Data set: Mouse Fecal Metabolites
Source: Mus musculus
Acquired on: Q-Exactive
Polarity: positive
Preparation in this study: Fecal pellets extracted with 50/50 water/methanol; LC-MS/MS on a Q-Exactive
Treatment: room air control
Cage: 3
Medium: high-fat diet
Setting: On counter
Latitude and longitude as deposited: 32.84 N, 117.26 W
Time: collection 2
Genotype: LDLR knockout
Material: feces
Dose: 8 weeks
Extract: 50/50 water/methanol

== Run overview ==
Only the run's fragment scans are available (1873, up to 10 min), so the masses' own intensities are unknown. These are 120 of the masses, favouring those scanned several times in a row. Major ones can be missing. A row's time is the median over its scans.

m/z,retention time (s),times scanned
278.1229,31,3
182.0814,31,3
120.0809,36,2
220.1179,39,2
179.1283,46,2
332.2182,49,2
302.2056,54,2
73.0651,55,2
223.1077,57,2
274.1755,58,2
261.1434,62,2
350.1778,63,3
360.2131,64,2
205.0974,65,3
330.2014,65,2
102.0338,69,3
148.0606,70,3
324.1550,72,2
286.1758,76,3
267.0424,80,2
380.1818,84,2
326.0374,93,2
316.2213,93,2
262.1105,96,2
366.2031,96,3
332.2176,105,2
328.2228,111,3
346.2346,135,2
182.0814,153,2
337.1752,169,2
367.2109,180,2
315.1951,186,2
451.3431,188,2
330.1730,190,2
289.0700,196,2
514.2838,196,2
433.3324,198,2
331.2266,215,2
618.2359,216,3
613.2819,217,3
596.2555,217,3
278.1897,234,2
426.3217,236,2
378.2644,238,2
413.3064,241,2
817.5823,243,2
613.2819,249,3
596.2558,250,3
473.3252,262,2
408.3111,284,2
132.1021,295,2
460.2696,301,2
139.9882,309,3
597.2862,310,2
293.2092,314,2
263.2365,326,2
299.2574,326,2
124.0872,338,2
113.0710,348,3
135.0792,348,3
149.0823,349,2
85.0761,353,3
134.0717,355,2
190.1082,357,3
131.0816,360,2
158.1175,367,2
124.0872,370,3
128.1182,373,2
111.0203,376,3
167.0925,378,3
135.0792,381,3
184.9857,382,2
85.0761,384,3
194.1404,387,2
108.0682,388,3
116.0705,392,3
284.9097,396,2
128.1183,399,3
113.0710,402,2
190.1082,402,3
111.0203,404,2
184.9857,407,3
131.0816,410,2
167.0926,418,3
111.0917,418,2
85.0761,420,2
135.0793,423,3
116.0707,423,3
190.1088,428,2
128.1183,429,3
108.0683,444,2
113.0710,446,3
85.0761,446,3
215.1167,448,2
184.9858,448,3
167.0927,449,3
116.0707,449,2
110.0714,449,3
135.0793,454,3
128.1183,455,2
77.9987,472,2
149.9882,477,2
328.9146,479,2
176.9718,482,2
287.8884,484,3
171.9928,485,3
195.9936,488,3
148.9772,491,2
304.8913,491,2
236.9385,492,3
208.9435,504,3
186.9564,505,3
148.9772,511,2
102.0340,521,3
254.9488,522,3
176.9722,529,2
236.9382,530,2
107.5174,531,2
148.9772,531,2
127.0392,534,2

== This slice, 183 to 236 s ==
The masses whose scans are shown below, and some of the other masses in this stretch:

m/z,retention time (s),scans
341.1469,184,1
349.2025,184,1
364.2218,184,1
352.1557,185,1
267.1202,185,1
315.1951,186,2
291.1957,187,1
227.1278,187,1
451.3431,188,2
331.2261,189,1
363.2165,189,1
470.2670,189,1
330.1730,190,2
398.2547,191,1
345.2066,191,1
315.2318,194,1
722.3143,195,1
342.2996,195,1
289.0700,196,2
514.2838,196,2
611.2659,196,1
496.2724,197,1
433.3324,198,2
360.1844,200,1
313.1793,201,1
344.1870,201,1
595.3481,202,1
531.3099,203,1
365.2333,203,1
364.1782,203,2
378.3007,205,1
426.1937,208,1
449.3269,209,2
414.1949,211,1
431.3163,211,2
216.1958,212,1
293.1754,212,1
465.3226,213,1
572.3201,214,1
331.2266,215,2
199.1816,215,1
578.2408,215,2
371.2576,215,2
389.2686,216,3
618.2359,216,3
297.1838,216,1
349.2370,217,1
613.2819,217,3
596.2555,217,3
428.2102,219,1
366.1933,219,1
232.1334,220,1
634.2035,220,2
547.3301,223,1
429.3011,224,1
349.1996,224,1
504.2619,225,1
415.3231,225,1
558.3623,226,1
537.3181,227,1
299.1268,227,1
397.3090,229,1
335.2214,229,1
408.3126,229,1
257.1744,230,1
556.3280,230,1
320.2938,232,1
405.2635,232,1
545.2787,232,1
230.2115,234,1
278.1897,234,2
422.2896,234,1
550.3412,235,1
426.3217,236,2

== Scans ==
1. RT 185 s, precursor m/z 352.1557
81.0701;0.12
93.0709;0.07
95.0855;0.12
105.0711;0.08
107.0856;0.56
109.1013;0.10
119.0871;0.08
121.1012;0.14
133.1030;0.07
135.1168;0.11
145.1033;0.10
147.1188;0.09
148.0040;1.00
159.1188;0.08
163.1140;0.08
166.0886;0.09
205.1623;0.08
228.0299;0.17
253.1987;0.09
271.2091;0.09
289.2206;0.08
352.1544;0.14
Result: By mass alone: 135.1168 C10H15+, 121.1012 C9H13+, 107.0856 C8H11+, 95.0855 C7H11+, 81.0701 C6H9+. No confident formula. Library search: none.

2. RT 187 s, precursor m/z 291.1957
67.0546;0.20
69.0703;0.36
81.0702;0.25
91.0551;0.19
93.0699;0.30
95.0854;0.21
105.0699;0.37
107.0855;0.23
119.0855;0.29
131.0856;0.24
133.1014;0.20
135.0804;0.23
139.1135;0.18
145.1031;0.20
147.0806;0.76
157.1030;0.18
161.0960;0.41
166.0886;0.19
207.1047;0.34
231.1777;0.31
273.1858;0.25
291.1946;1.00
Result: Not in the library, but it fragments like FA 18:4;O offset by -2.0157 = -H2. Ion C18H27O3+, neutral C18H26O3. Treat the relationship as a lead only.

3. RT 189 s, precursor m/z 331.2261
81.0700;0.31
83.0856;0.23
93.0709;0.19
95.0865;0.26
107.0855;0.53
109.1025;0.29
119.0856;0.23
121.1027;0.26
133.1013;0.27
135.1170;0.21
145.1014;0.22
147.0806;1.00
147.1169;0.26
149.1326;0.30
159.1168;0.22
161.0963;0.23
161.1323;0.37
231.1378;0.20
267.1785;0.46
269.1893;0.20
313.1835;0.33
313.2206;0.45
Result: The ion is C21H31O3+. Confidence 0.99.

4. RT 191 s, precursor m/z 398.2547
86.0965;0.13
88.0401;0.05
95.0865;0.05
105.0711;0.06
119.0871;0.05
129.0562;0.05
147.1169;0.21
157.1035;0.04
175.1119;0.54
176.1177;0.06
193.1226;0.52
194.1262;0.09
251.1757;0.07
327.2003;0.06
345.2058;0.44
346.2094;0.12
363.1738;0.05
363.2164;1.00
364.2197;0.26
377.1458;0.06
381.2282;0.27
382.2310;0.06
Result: Precursor loses NH3 to 381.2282, H2O + NH3 to 363.2164. Assigned ions: 363.2164 C21H31O5+, 193.1226 C12H17O2+, 175.1119 C12H15O+. Tentative composition C21H36NO6+. Confidence 0.69.
Possible structures for C21H32O6 [M+NH4]+ (probability):
  1,11-bis(6-oxooxan-3-yl)undecane-4,8-dione, O=C(CCCC(=O)CCCC1CCC(=O)OC1)CCCC1CCC(=O)OC1 (0.08)
  1,11-bis(2-oxooxan-3-yl)undecane-4,8-dione, O=C(CCCC(=O)CCCC1CCCOC1=O)CCCC1CCCOC1=O (0.06)
  1,11-bis(2-oxooxan-4-yl)undecane-4,8-dione, O=C(CCCC(=O)CCCC1CCOC(=O)C1)CCCC1CCOC(=O)C1 (0.05)
  1,11-bis(6-oxooxan-2-yl)undecane-4,8-dione, O=C(CCCC(=O)CCCC1CCCC(=O)O1)CCCC1CCCC(=O)O1 (0.05)
  something else (0.76)

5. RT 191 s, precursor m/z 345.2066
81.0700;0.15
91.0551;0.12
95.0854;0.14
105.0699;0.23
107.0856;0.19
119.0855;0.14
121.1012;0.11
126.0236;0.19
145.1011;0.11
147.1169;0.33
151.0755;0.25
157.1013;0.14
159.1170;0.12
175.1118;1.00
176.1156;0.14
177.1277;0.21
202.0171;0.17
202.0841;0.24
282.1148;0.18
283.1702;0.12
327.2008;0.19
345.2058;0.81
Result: Fragment formulas: 175.1118 C12H15O+, 151.0755 C9H11O2+, 147.1169 C11H15+. The ion is C21H29O4+. Confidence 0.99.

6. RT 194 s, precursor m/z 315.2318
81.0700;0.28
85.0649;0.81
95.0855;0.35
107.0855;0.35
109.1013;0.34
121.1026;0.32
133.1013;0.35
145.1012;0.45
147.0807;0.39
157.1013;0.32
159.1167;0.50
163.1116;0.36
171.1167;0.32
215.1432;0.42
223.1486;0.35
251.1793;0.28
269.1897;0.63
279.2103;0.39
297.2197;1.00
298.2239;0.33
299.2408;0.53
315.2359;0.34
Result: The ion is C21H31O2+. Confidence 1.00.
Possible structures (probability):
  7-Dehydropregnenolone, CC(=O)C1CCC2C3=CC=C4CC(O)CCC4(C)C3CCC12C as [M+H]+ (0.23)
  Alfaxalone, CC(=O)C1CCC2C3CCC4CC(O)CCC4(C)C3C(=O)CC12C as [M+H-H2O]+ (0.14)
  7alpha-hydroxypregnenolone, CC(=O)C1CCC2C3C(O)C=C4CC(O)CCC4(C)C3CCC12C as [M+H-H2O]+ (0.03)
  something else (0.60)

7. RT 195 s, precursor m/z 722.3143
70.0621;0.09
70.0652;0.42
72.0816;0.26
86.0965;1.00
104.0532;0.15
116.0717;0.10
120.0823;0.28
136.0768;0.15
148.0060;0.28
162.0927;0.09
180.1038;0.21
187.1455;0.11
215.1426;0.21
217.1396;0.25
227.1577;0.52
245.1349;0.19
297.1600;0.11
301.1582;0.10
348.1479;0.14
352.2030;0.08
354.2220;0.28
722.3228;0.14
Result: By mass alone: 136.0768 C8H10NO+, 116.0717 C5H10NO2+, 86.0965 C5H12N+, 72.0816 C4H10N+, 70.0652 C4H8N+. No confident formula. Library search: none.

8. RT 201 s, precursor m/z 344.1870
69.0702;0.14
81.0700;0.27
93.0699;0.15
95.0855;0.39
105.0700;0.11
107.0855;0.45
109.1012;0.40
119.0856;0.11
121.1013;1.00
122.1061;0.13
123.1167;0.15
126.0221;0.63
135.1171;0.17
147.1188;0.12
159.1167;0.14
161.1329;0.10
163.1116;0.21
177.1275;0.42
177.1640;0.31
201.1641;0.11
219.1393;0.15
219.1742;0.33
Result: C17H30NO4S+; most likely C17H29NO4S as [M+H]+. No structure assigned. Confidence 0.90.

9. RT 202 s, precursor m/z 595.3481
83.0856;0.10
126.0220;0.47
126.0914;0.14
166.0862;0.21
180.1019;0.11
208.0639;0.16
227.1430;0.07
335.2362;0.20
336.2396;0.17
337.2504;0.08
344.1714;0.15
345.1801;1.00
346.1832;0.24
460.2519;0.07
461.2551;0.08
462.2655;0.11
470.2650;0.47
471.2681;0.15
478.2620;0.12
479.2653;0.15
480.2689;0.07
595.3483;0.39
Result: Fragment formulas: 470.2650 C26H36N3O5+, 345.1801 C19H25N2O4+, 335.2362 C24H31O+, 166.0862 C9H12NO2+. Tentative composition C33H47N4O6+. Confidence 0.57.

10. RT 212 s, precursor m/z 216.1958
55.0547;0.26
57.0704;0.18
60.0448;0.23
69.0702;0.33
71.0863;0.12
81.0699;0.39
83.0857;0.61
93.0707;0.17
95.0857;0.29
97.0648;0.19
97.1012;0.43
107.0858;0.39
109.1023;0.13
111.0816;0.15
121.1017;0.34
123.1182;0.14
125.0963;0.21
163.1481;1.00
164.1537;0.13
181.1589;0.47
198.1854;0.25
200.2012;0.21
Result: Assigned product ions: 181.1589 C12H21O+, 163.1481 C12H19+, 107.0858 C8H11+, 97.1012 C7H13+, 83.0857 C6H11+, 81.0699 C6H9+. The ion is C12H26NO2+. Confidence 1.00.

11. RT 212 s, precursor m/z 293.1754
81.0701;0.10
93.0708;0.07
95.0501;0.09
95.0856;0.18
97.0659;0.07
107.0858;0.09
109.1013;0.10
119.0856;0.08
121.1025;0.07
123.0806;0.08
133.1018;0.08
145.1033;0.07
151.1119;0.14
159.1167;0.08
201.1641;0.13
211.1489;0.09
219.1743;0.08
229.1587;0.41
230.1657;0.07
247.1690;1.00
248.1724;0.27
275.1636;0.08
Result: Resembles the [M+H]+ spectrum of a known compound (CC(C(=O)O)=C1CCC2(C)CCC(O)C(C)C2C1=O, m/z 267.1591); the precursor differs by +C2H2. That gives C17H24O4 ([M+H]+). The scaffold is a hypothesis.

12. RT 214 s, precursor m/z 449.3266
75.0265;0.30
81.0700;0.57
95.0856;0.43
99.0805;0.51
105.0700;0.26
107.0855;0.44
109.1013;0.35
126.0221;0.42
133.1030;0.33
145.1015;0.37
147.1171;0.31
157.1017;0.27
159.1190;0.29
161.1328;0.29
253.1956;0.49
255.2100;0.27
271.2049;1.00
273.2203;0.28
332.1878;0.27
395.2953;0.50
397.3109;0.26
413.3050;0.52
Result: The ion is C27H45O5+. Confidence 0.99.

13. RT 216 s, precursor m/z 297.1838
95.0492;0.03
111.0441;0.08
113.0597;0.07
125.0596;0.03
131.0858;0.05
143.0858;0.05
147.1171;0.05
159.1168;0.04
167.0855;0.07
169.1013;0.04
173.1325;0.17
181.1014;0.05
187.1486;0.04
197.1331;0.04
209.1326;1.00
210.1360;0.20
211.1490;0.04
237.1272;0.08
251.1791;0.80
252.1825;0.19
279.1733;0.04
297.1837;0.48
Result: Fragments: 251.1791 C19H23+, 209.1326 C16H17+, 173.1325 C13H17+, 111.0441 C6H7O2+. C20H25O2+; most likely C20H24O2 as [M+H]+. No structure assigned. Confidence 0.95.
Possible structures for C20H24O2 [M+H]+ (probability):
  CC(C)c1ccc2c(c1)CCC1C3=C(CCC21C)C(=O)OC3 (0.44)
  something else (0.56)

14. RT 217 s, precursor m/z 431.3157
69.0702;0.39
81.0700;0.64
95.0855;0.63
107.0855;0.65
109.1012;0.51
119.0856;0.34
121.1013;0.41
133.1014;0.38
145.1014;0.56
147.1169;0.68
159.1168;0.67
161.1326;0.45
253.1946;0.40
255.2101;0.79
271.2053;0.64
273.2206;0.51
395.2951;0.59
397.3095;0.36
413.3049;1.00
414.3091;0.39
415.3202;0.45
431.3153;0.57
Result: Tentative composition C27H43O4+. Confidence 0.54.

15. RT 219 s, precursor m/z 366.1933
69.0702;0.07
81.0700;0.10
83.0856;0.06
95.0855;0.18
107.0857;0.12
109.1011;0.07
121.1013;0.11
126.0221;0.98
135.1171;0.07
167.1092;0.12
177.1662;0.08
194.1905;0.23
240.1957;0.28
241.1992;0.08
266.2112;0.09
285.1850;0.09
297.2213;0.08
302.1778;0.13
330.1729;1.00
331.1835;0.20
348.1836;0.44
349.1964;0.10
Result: C16H32NO6S+; most likely C16H31NO6S as [M+H]+. No structure assigned. Confidence 0.95.
Possible structures for C16H31NO6S [M+H]+ (probability):
  O=C(O)CCCCCCCCCCCCC(=O)NCCS(=O)(=O)O (in silico) (0.18)
  something else (0.82)

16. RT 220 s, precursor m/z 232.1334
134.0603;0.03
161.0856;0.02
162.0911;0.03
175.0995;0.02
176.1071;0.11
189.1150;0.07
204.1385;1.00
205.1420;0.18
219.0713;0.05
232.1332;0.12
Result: Assigned ions: 204.1385 C13H18NO+, 176.1071 C11H14NO+. The ion is C14H18NO2+. Confidence 1.00.

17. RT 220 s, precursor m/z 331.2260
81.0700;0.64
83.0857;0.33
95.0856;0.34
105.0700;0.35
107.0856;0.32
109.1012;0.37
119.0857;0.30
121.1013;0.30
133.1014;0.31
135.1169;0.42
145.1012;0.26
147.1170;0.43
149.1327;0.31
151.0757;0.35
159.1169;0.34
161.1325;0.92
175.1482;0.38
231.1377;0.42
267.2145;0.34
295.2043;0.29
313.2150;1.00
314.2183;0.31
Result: Peaks explained: 313.2150 C21H29O2+, 161.1325 C12H17+, 147.1170 C11H15+. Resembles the [M+H-H2O]+ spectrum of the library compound (CC(CC(=O)O)C1CCC2C3CC(O)C4CC(O)CCC4(C)C3CCC12C, m/z 361.2737); the precursor differs by -C2H6. Ion formula C21H31O3+. The formula is firmer than the structure.

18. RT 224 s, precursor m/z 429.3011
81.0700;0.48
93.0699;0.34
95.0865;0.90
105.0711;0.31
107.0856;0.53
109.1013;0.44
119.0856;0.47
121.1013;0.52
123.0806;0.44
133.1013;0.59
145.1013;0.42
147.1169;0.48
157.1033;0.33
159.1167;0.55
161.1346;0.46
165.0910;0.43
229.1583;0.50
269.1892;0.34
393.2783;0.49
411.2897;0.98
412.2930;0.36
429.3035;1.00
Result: Fragments: 411.2897 C27H39O3+, 159.1167 C12H15+, 133.1013 C10H13+, 121.1013 C9H13+, 107.0856 C8H11+, 95.0865 C7H11+. The ion is C27H41O4+. Confidence 1.00.

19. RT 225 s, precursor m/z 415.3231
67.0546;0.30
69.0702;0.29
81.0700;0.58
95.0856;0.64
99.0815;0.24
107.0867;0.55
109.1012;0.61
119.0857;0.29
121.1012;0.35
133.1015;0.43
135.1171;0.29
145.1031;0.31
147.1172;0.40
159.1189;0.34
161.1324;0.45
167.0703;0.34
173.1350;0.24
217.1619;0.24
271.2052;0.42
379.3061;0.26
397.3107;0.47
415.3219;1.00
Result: Peaks explained: 109.1012 C8H13+, 95.0856 C7H11+, 81.0700 C6H9+. The ion is C27H43O3+. Confidence 1.00. Class: Steroids and steroid derivatives.

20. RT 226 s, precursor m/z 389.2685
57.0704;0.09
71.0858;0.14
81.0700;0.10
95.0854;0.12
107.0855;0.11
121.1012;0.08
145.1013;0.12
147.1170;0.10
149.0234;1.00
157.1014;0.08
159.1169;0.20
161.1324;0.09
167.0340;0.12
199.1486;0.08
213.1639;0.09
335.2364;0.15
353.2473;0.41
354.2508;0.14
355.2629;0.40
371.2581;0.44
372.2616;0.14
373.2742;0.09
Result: The ion is C24H37O4+. Confidence 1.00. Class: Steroids and steroid derivatives.

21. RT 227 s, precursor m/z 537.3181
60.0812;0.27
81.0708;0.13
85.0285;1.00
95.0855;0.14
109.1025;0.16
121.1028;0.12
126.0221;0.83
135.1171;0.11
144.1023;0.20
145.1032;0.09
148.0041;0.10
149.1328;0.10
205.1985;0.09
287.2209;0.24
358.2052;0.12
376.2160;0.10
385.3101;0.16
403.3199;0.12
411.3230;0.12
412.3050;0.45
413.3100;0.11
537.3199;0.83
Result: Fragment formulas: 412.3050 C23H42NO5+, 126.0221 C2H8NO3S+, 85.0285 C4H5O2+, 60.0812 C3H10N+. C25H49N2O8S+; most likely C25H48N2O8S as [M+H]+. No structure assigned. Confidence 0.96. Class: Fatty Acyls.
Possible structures for C25H48N2O8S [M+H]+ (probability):
  C[N+](C)(C)CC(CC(=O)[O-])OC(=O)CCCCCCCCCCCCCCC(=O)NCCS(=O)(=O)O (in silico) (0.21)
  something else (0.79)

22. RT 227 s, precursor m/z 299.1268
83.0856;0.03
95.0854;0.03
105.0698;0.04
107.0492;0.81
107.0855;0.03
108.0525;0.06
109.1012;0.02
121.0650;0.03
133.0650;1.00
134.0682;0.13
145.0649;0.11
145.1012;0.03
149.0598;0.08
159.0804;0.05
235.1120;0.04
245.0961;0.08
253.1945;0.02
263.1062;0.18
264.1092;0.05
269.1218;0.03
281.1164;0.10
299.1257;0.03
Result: Neutral formula C18H18O4 ([M+H]+); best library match Enterolactone, SMILES C1OC(=O)C(Cc2cccc(O)c2)C1Cc1cccc(O)c1. A positional isomer or stereoisomer could give the same spectrum.

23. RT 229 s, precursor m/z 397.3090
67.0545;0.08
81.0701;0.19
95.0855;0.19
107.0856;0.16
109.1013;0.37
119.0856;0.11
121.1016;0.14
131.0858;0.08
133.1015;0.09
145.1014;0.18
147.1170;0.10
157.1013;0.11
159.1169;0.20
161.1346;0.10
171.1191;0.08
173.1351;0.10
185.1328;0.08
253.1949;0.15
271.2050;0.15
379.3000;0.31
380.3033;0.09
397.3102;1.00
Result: The ion is C27H41O2+. Confidence 1.00.

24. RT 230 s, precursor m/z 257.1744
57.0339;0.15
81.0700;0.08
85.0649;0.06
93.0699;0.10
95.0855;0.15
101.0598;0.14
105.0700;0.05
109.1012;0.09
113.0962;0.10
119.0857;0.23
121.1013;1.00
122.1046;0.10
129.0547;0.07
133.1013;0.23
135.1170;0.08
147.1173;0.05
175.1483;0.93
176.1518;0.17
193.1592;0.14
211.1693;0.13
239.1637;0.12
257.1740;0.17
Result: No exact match. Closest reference: Dodecanedioic acid, O=C(O)CCCCCCCCCCC(=O)O ([M+H]+ 231.1591), shifted by +26.0157 (+C2H2). Formula C14H24O4, [M+H]+. The link is tentative.

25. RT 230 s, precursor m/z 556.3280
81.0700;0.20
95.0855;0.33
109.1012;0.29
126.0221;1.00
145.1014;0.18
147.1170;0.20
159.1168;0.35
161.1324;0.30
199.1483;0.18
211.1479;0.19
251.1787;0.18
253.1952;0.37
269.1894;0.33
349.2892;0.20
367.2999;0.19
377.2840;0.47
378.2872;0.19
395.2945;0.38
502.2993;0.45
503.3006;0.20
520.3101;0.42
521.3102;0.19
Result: Peaks explained: 502.2993 C29H44NO4S+, 377.2840 C27H37O+, 126.0221 C2H8NO3S+. C29H50NO7S+; most likely C29H49NO7S as [M+H]+. No structure assigned. Confidence 0.85.

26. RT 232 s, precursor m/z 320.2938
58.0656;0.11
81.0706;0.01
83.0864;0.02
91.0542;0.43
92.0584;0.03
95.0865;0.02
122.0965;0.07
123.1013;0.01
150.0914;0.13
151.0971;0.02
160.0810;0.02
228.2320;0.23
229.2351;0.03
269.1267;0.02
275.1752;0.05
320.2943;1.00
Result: Fragment formulas: 228.2320 C14H30NO+, 91.0542 C7H7+. C21H38NO+; most likely C21H38NO as [M]+. No structure assigned. Confidence 0.90. Class: Benzene and substituted derivatives.
Possible structures for C21H38NO [M]+ (probability):
  benzyl-(12-hydroxydodecyl)-dimethylazanium, C[N+](C)(CCCCCCCCCCCCO)Cc1ccccc1 (0.49)
  benzyl-(11-hydroxydodecyl)-dimethylazanium, CC(O)CCCCCCCCCC[N+](C)(C)Cc1ccccc1 (0.08)
  benzyl-(2-hydroxydodecyl)-dimethylazanium, CCCCCCCCCCC(O)C[N+](C)(C)Cc1ccccc1 (0.05)
  something else (0.38)

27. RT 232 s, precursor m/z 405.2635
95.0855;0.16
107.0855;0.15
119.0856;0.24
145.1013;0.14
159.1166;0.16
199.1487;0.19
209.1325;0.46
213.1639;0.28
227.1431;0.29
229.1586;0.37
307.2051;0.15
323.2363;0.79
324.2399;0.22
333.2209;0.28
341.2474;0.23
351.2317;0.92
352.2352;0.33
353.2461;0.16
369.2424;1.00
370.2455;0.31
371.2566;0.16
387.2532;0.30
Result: Fragment formulas: 369.2424 C24H33O3+, 351.2317 C24H31O2+, 323.2363 C23H31O+, 209.1325 C16H17+. C24H37O5+; most likely C24H36O5 as [M+H]+. No structure assigned. Confidence 0.93.
Possible structures for C24H36O5 [M+H]+ (probability):
  7beta-hydroxy-3,12-dioxo-5beta-cholan-24-oate, CC(CCC(=O)O)C1CCC2C3C(O)CC4CC(=O)CCC4(C)C3CC(=O)C12C (0.10)
  something else (0.90)

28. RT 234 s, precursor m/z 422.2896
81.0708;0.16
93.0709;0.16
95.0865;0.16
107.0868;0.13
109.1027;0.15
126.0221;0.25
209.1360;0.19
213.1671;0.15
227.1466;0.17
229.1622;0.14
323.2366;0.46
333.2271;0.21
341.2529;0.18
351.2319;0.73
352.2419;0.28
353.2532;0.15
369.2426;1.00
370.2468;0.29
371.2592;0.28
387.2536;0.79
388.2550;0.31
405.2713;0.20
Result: Comes out with scan 27, and the two masses fit one molecule, C24H36O5, as [M+H]+ there and [M+NH4]+ here. Precursor loses H2O + NH3 to 387.2536. Fragments: 387.2536 C24H35O4+, 369.2426 C24H33O3+, 351.2319 C24H31O2+, 323.2366 C23H31O+, 95.0865 C7H11+, 93.0709 C7H9+. [M+NH4]+ of C24H36O5; a weak lead is 3a-7,12-diketo-cholanic-acid, CC(CCC(=O)O)C1CCC2C3C(=O)CC4CC(O)CCC4(C)C3CC(=O)C12C or something close to it. Confidence 0.65.
Possible structures for C24H36O5 [M+NH4]+ (probability):
  3a-7,12-diketo-cholanic-acid, CC(CCC(=O)O)C1CCC2C3C(=O)CC4CC(O)CCC4(C)C3CC(=O)C12C (0.34)
  3alpha-Hydroxy-1,7-dioxo-5beta-cholan-24-oic Acid, CC(CCC(=O)O)C1CCC2C3C(=O)CC4CC(O)CC(=O)C4(C)C3CCC12C (0.05)
  CC(CCC(=O)O)C1CCC2C3CC(=O)C4CC(=O)CCC4(C)C3CC(O)C12C (0.03)
  something else (0.58)

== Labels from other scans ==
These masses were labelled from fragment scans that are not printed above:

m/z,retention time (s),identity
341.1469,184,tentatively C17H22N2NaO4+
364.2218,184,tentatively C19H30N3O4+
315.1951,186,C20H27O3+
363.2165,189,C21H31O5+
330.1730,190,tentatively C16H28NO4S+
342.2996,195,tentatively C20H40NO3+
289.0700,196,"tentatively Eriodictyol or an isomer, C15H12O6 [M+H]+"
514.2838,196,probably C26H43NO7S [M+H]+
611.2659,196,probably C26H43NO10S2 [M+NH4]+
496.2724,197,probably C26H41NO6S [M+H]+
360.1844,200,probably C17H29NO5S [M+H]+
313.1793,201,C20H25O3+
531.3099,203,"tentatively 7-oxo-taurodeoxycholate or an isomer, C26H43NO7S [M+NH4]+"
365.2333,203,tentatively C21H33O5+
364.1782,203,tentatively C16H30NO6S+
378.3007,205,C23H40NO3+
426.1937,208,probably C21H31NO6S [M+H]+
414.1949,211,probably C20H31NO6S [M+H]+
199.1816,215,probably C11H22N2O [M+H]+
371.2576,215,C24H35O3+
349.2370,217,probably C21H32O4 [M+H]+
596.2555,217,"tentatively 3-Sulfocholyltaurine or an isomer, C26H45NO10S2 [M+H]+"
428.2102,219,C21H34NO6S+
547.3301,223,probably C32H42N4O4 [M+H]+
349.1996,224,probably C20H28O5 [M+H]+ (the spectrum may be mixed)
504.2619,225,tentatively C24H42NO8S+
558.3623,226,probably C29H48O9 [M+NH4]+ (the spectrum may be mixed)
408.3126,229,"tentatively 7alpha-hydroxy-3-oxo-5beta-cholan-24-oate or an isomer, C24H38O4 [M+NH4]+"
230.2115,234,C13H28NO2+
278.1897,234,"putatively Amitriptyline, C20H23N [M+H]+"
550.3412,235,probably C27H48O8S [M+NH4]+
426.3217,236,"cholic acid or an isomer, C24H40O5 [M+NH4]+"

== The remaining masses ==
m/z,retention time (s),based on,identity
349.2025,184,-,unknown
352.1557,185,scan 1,unknown
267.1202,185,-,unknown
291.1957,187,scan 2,C18H27O3+
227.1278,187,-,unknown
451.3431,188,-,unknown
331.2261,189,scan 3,C21H31O3+
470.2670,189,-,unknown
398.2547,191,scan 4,tentatively C21H36NO6+
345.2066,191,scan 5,C21H29O4+
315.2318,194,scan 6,C21H31O2+
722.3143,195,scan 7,unknown
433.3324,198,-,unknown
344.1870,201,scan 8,probably C17H29NO4S [M+H]+
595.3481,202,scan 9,tentatively C33H47N4O6+
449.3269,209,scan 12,C27H45O5+
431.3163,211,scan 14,tentatively C27H43O4+
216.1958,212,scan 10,C12H26NO2+
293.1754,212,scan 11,probably C17H24O4 [M+H]+
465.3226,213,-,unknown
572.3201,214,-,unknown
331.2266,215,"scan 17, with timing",probably [M+H-H2O]+ of the molecule that gives 349.2370 (C21H32O4)
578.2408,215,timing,probably [M+H-H2O]+ of the molecule that gives 596.2555 (tentatively 3-Sulfocholyltaurine or an isomer)
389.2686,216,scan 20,C24H37O4+
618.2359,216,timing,probably [M+Na]+ of the molecule that gives 596.2555 (tentatively 3-Sulfocholyltaurine or an isomer)
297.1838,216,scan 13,probably C20H24O2 [M+H]+
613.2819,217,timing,probably [M+NH4]+ of the molecule that gives 596.2555 (tentatively 3-Sulfocholyltaurine or an isomer)
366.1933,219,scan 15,probably C16H31NO6S [M+H]+
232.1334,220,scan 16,C14H18NO2+
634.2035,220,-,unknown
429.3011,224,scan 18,C27H41O4+
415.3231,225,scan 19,C27H43O3+
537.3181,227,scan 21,probably C25H48N2O8S [M+H]+
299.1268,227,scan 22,"putatively Enterolactone, C18H18O4 [M+H]+"
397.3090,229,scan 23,C27H41O2+
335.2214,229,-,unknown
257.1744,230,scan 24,probably C14H24O4 [M+H]+
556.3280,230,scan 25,probably C29H49NO7S [M+H]+
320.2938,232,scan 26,probably C21H38NO [M]+
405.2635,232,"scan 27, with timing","probably [M+H]+ of the molecule that gives 422.2896 (tentatively 3a-7,12-diketo-cholanic-acid or an isomer)"
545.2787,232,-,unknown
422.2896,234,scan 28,"tentatively 3a-7,12-diketo-cholanic-acid or an isomer, C24H36O5 [M+NH4]+"

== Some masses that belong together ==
- At 217 s, 2 masses probably come from one molecule, C21H32O4: 349.2370 [M+H]+ and 331.2266 [M+H-H2O]+.
- At 217 s, 4 masses probably come from one molecule, tentatively 3-Sulfocholyltaurine or an isomer (C26H45NO10S2): 596.2555 [M+H]+, 618.2359 [M+Na]+, 613.2819 [M+NH4]+ and 578.2408 [M+H-H2O]+.
- At 234 s, 2 masses probably come from one molecule, tentatively 3a-7,12-diketo-cholanic-acid or an isomer (C24H36O5): 422.2896 [M+NH4]+ and 405.2635 [M+H]+.